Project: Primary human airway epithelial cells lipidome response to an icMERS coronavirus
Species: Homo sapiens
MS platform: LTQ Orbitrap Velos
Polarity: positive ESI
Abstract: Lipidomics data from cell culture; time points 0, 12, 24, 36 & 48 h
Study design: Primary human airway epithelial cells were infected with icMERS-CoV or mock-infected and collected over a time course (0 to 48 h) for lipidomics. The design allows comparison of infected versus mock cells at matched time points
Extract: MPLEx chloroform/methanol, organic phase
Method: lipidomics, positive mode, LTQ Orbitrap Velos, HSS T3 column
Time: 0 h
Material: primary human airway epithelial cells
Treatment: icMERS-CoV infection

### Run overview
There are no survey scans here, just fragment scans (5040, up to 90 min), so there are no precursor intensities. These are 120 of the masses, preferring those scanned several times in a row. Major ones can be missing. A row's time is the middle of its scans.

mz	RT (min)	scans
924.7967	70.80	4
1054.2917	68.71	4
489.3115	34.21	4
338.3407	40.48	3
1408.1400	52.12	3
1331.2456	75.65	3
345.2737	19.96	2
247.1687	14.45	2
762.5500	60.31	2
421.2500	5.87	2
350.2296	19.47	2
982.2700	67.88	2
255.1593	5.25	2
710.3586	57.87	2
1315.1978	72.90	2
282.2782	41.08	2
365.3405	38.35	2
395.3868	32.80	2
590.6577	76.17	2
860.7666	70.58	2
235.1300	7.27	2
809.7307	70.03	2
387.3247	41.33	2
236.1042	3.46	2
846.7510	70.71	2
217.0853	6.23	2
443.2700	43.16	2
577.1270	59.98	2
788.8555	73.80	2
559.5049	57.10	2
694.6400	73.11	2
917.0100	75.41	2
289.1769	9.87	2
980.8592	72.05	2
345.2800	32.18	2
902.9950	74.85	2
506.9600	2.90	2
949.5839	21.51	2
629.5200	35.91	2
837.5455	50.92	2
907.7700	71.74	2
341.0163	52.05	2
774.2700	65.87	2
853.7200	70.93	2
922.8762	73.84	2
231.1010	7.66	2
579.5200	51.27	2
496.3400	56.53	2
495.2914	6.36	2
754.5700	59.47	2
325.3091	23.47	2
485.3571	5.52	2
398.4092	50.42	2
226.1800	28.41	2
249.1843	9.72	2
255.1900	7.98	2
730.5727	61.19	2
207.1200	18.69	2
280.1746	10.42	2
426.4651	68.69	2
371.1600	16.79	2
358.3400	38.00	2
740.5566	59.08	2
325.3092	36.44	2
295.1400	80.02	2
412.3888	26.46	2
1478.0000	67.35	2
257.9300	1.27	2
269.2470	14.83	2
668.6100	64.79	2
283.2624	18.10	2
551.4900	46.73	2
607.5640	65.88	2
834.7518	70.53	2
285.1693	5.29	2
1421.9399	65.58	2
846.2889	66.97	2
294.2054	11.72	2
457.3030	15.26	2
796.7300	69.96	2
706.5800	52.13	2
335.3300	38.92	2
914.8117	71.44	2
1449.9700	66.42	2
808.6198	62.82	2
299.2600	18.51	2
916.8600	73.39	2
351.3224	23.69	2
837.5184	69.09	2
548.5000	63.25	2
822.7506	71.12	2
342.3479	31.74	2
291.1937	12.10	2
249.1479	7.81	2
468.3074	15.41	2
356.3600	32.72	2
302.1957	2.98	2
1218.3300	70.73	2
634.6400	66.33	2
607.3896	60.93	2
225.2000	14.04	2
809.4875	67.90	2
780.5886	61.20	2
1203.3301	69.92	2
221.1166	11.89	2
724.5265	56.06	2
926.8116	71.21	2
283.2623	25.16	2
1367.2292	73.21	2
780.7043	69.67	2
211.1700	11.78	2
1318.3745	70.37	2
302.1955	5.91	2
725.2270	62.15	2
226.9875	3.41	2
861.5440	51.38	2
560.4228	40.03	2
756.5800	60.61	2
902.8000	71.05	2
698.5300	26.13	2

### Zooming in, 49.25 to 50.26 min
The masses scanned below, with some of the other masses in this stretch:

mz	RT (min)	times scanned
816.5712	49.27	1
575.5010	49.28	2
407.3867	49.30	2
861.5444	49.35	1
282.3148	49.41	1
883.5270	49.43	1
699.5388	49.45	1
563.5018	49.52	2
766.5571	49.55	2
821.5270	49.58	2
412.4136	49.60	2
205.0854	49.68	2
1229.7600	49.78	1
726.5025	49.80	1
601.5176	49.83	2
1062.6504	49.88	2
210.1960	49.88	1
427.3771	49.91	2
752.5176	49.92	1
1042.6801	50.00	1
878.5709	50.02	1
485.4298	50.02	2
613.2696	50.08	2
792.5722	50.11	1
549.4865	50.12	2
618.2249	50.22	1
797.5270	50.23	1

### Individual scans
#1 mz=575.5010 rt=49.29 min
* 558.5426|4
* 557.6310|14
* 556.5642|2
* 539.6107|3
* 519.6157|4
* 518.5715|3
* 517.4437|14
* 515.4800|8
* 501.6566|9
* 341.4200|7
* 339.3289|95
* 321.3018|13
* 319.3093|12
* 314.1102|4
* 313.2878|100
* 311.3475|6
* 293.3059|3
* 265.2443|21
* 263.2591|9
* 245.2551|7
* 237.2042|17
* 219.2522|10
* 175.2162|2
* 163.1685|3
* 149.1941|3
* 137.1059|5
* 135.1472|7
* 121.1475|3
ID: Best ion formula, uncertain: C37H67O4+.

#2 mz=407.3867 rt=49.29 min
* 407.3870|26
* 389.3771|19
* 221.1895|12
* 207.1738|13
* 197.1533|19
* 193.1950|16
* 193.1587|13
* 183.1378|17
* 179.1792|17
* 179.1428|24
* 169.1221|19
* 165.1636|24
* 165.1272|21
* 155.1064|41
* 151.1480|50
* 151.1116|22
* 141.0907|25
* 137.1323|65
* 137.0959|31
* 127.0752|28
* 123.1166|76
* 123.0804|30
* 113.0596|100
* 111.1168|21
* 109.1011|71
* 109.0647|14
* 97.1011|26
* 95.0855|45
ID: The ion is C27H51O2+. (p = 0.94).
Fragment ions:
- m/z 95.0855 C7H11+
- m/z 97.1011 C7H13+
- m/z 109.0647 C7H9O+
- m/z 109.1011 C8H13+
- m/z 111.1168 C8H15+
- m/z 113.0596 C6H9O2+
- m/z 123.0804 C8H11O+
- m/z 123.1166 C9H15+
- m/z 127.0752 C7H11O2+
- m/z 137.0959 C9H13O+
- m/z 137.1323 C10H17+
- m/z 141.0907 C8H13O2+
- m/z 151.1116 C10H15O+
- m/z 151.1480 C11H19+
- m/z 155.1064 C9H15O2+
- m/z 165.1272 C11H17O+
- m/z 165.1636 C12H21+
- m/z 169.1221 C10H17O2+
- m/z 179.1428 C12H19O+
- m/z 179.1792 C13H23+
- m/z 183.1378 C11H19O2+
- m/z 193.1587 C13H21O+
- m/z 193.1950 C14H25+
- m/z 197.1533 C12H21O2+
- m/z 207.1738 C14H23O+
- m/z 221.1895 C15H25O+
- m/z 389.3771 C27H49O+ loss of H2O
- m/z 407.3870 C27H51O2+ (precursor)

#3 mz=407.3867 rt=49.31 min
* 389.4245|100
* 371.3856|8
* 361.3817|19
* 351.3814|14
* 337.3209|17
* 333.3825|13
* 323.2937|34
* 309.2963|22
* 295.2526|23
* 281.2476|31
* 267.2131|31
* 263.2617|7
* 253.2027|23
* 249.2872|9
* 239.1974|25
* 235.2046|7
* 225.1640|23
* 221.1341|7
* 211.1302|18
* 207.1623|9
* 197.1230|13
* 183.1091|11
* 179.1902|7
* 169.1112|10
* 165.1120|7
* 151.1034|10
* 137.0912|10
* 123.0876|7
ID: The ion is C27H51O2+. This scan alone may not settle the call. Some main peaks are unassigned, so the spectrum may be mixed.

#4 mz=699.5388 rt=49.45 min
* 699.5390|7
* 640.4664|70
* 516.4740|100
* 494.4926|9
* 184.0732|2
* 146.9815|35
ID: C37H77N2NaO6P+; most likely C37H77N2O6P as [M+Na]+. No structure assigned. (p = 0.95).
Fragment ions:
- m/z 146.9815 C2H5NaO4P+
- m/z 494.4926 C32H64NO2+
- m/z 516.4740 C32H63NNaO2+
- m/z 640.4664 C34H68NNaO6P+ loss of C3H9N
- m/z 699.5390 C37H77N2NaO6P+ (precursor)

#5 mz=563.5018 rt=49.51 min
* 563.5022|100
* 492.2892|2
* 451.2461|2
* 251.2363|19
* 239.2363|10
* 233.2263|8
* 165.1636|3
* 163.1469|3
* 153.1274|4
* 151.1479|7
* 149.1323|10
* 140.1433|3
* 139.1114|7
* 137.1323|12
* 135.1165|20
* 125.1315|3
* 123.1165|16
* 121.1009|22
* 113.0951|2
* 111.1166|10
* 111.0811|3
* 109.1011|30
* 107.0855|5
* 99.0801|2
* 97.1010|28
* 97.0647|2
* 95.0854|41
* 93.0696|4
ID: Best ion formula, uncertain: C36H67O4+.
Fragment ions:
- m/z 93.0696 C7H9+
- m/z 95.0854 C7H11+
- m/z 97.0647 C6H9O+
- m/z 97.1010 C7H13+
- m/z 99.0801 C6H11O+
- m/z 107.0855 C8H11+
- m/z 109.1011 C8H13+
- m/z 111.0811 C7H11O+
- m/z 111.1166 C8H15+
- m/z 113.0951 C7H13O+
- m/z 121.1009 C9H13+
- m/z 123.1165 C9H15+
- m/z 125.1315 C9H17+
- m/z 135.1165 C10H15+
- m/z 137.1323 C10H17+
- m/z 139.1114 C9H15O+
- m/z 149.1323 C11H17+
- m/z 151.1479 C11H19+
- m/z 153.1274 C10H17O+
- m/z 163.1469 C12H19+
- m/z 165.1636 C12H21+
- m/z 233.2263 C17H29+
- m/z 239.2363 C16H31O+
- m/z 251.2363 C17H31O+
- m/z 563.5022 C36H67O4+ (precursor)

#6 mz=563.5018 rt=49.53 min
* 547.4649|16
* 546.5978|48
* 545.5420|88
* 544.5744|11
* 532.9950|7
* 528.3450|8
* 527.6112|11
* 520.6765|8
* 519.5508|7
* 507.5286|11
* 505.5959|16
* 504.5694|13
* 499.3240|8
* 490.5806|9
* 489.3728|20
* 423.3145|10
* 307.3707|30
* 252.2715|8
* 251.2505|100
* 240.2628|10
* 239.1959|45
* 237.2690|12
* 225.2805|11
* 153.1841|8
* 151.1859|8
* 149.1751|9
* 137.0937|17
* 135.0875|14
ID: The ion is C36H67O4+. This scan alone may not settle the call. Some main peaks are unassigned, so the spectrum may be mixed.

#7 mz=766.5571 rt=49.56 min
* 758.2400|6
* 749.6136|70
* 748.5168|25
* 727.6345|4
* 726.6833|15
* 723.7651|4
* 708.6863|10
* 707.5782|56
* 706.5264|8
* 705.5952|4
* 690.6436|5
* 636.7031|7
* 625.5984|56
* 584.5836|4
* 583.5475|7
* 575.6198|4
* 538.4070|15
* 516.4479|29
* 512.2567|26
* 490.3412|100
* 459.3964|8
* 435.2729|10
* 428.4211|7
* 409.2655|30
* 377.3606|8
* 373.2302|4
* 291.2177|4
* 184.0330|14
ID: Best ion formula, uncertain: C40H81NO10P+.

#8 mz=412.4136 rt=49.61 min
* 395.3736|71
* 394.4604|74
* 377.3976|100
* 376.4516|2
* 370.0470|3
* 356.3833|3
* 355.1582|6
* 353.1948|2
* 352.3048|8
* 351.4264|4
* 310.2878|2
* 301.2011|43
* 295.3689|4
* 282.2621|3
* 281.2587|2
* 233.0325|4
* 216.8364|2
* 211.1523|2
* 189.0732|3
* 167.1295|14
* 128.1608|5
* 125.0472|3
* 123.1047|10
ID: Best ion formula, uncertain: C26H54NO2+. Some main peaks are unassigned, so the spectrum may be mixed.

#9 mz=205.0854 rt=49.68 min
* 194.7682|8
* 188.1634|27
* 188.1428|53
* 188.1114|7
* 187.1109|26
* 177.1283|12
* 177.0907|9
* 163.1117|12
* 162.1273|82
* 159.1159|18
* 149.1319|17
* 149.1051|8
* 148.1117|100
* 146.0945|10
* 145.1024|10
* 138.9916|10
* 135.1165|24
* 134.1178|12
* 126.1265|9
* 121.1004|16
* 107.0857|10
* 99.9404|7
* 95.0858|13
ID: Best ion formula, uncertain: C12H13O3+. This spectrum alone may not be enough to confirm it.

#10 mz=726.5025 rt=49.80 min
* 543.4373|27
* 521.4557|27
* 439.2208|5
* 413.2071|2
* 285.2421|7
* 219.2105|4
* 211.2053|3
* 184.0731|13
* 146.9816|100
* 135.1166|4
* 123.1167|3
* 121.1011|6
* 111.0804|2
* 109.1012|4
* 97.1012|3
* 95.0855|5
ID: Ranked ion formulas (unconfirmed): C38H74NNaO8P+ 0.50. The first would be C38H74NO8P as [M+Na]+. Assuming C38H74NNaO8P+: fragments: 543.4373 C33H60NaO4+, 521.4557 C33H61O4+, 439.2208 C21H37NaO6P+, 285.2421 C17H33O3+, 146.9816 C2H5NaO4P+, 135.1166 C10H15+, 121.1011 C9H13+, 95.0855 C7H11+.

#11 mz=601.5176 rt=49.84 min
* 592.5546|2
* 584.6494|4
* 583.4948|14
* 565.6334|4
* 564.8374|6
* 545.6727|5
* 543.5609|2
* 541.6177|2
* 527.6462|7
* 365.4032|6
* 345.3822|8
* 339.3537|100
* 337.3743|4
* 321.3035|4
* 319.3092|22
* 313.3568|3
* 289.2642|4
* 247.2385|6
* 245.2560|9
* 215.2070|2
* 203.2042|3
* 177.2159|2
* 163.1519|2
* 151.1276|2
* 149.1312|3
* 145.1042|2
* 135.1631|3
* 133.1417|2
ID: Best ion formula, uncertain: C39H69O4+. This scan alone may not settle the call. Some main peaks are unassigned, so the spectrum may be mixed.

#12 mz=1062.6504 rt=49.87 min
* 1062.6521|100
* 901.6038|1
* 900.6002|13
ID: C52H97NNaO19+; most likely C52H97NO19 as [M+Na]+. No structure assigned. (p = 0.72).
Fragment ions:
- m/z 900.6002 C46H87NNaO14+
- m/z 1062.6521 C52H97NNaO19+ (precursor)

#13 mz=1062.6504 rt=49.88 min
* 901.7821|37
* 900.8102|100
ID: Best ion formula, uncertain: C52H97NNaO19+. This scan alone may not settle the call.

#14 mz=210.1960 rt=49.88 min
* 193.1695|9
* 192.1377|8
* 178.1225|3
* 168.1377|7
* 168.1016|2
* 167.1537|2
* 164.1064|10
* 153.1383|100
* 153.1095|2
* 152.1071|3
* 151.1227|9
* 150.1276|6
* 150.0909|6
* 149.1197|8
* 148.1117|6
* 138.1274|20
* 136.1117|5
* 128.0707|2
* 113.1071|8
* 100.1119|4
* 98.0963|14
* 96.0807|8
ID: C12H24N3+; most likely C12H23N3 as [M+H]+. No structure assigned. (p = 0.84).
Fragment ions:
- m/z 96.0807 C6H10N+
- m/z 98.0963 C6H12N+
- m/z 113.1071 C6H13N2+ loss of C6H11N
- m/z 136.1117 C9H14N+ loss of C3H10N2
- m/z 138.1274 C9H16N+ loss of C3H8N2
- m/z 150.1276 C10H16N+ loss of C2H8N2
- m/z 151.1227 C9H15N2+ loss of C3H9N
- m/z 153.1383 C9H17N2+ loss of C3H7N
- m/z 193.1695 C12H21N2+ loss of NH3

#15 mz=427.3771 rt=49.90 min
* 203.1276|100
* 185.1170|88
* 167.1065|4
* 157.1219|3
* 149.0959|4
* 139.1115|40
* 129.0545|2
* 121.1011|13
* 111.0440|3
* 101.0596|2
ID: C26H51O4+; most likely C26H50O4 as [M+H]+. No structure assigned. (p = 1.00). Likely class: Fatty Acyls.
Fragment ions:
- m/z 121.1011 C9H13+
- m/z 139.1115 C9H15O+
- m/z 185.1170 C10H17O3+
- m/z 203.1276 C10H19O4+
Chance of each structure for C26H50O4 [M+H]+:
- bis (2ethylhexyl) sebacate, CCCCC(CC)COC(=O)CCCCCCCCC(=O)OCC(CC)CCCC 0.22
- Dioctyl sebacate, CCCCCCCCOC(=O)CCCCCCCCC(=O)OCCCCCCCC 0.09
- other 0.69

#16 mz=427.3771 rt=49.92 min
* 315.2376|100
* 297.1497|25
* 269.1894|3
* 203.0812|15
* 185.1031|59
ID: The ion is C26H51O4+. This scan alone may not settle the call. Some main peaks are unassigned, so the spectrum may be mixed.

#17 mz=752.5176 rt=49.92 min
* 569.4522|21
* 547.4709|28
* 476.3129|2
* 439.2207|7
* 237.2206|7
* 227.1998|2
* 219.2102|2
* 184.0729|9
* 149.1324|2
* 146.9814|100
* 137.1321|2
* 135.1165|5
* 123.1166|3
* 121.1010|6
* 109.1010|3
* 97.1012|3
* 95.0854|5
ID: The ion is C40H76NNaO8P+. (p = 0.93). Likely class: Glycerophospholipids.
Fragment ions:
- m/z 95.0854 C7H11+
- m/z 121.1010 C9H13+
- m/z 135.1165 C10H15+
- m/z 146.9814 C2H5NaO4P+
- m/z 237.2206 C16H29O+
- m/z 439.2207 C21H37NaO6P+

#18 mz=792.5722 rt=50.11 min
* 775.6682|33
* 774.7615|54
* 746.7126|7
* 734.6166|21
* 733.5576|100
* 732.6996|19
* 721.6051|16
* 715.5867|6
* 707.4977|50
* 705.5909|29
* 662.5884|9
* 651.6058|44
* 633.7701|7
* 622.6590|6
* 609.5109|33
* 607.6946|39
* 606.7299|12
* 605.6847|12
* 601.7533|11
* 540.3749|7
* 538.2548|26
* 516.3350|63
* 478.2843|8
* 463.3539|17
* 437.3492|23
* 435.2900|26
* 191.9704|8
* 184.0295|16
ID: Best ion formula, uncertain: C42H83NO10P+.

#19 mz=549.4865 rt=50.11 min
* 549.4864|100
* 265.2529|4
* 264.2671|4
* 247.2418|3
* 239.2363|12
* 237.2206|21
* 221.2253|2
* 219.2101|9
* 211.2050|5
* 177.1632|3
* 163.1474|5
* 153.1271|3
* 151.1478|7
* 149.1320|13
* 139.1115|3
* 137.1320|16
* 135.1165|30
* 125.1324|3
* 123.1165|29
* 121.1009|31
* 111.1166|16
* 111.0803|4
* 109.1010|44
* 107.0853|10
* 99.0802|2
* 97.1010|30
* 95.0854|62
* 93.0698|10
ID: The ion is C35H65O4+. (p = 0.99). Likely class: Glycerolipids.
Fragment ions:
- m/z 93.0698 C7H9+
- m/z 95.0854 C7H11+
- m/z 97.1010 C7H13+
- m/z 107.0853 C8H11+
- m/z 109.1010 C8H13+
- m/z 111.0803 C7H11O+
- m/z 111.1166 C8H15+
- m/z 121.1009 C9H13+
- m/z 123.1165 C9H15+
- m/z 125.1324 C9H17+
- m/z 135.1165 C10H15+
- m/z 137.1320 C10H17+
- m/z 139.1115 C9H15O+
- m/z 149.1320 C11H17+
- m/z 151.1478 C11H19+
- m/z 153.1271 C10H17O+
- m/z 163.1474 C12H19+
- m/z 177.1632 C13H21+
- m/z 211.2050 C14H27O+
- m/z 219.2101 C16H27+
- m/z 237.2206 C16H29O+
- m/z 239.2363 C16H31O+
- m/z 247.2418 C18H31+
- m/z 265.2529 C18H33O+
- m/z 549.4864 C35H65O4+ (precursor)

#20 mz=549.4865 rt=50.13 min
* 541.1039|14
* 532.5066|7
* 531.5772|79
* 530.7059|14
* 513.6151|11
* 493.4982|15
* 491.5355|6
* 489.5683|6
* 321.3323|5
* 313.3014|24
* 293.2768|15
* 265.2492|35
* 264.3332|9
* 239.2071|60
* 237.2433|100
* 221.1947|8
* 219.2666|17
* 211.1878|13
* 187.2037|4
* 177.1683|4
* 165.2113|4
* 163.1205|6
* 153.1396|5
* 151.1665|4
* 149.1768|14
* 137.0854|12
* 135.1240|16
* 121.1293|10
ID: The ion is C35H65O4+. This scan alone may not settle the call. Some main peaks are unassigned, so the spectrum may be mixed.

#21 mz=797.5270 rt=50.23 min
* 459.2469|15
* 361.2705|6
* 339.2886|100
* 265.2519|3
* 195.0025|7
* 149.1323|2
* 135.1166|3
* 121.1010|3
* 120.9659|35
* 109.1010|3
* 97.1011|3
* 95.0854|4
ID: Best ion formula, uncertain: C42H79NaO10P+.
Fragment ions:
- m/z 95.0854 C7H11+
- m/z 195.0025 C3H9NaO6P+
- m/z 339.2886 C21H39O3+
- m/z 361.2705 C21H38NaO3+
- m/z 459.2469 C21H41NaO7P+

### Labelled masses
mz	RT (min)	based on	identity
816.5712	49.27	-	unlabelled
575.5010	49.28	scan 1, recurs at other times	tentatively C37H67O4+ (perhaps background, or a peak's tail)
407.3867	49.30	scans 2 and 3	C27H51O2+
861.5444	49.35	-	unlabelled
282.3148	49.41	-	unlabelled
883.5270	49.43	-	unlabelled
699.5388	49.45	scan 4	probably C37H77N2O6P [M+Na]+
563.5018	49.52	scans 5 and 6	tentatively C36H67O4+
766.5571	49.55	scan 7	tentatively C40H81NO10P+
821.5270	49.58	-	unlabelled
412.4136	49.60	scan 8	tentatively C26H54NO2+ (the spectrum may be mixed)
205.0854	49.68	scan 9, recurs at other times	tentatively C12H13O3+ (perhaps background, or a peak's tail)
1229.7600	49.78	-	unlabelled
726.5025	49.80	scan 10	unlabelled
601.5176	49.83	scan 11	tentatively C39H69O4+ (the spectrum may be mixed)
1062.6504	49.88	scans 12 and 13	probably C52H97NO19 [M+Na]+
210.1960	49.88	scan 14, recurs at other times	probably C12H23N3 [M+H]+ (perhaps background, or a peak's tail)
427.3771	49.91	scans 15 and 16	probably C26H50O4 [M+H]+
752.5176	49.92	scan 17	C40H76NNaO8P+
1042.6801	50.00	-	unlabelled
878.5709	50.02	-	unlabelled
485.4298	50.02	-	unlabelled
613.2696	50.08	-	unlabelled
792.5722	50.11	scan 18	tentatively C42H83NO10P+
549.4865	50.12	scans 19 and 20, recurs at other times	C35H65O4+ (perhaps background, or a peak's tail)
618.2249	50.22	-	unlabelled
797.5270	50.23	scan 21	tentatively C42H79NaO10P+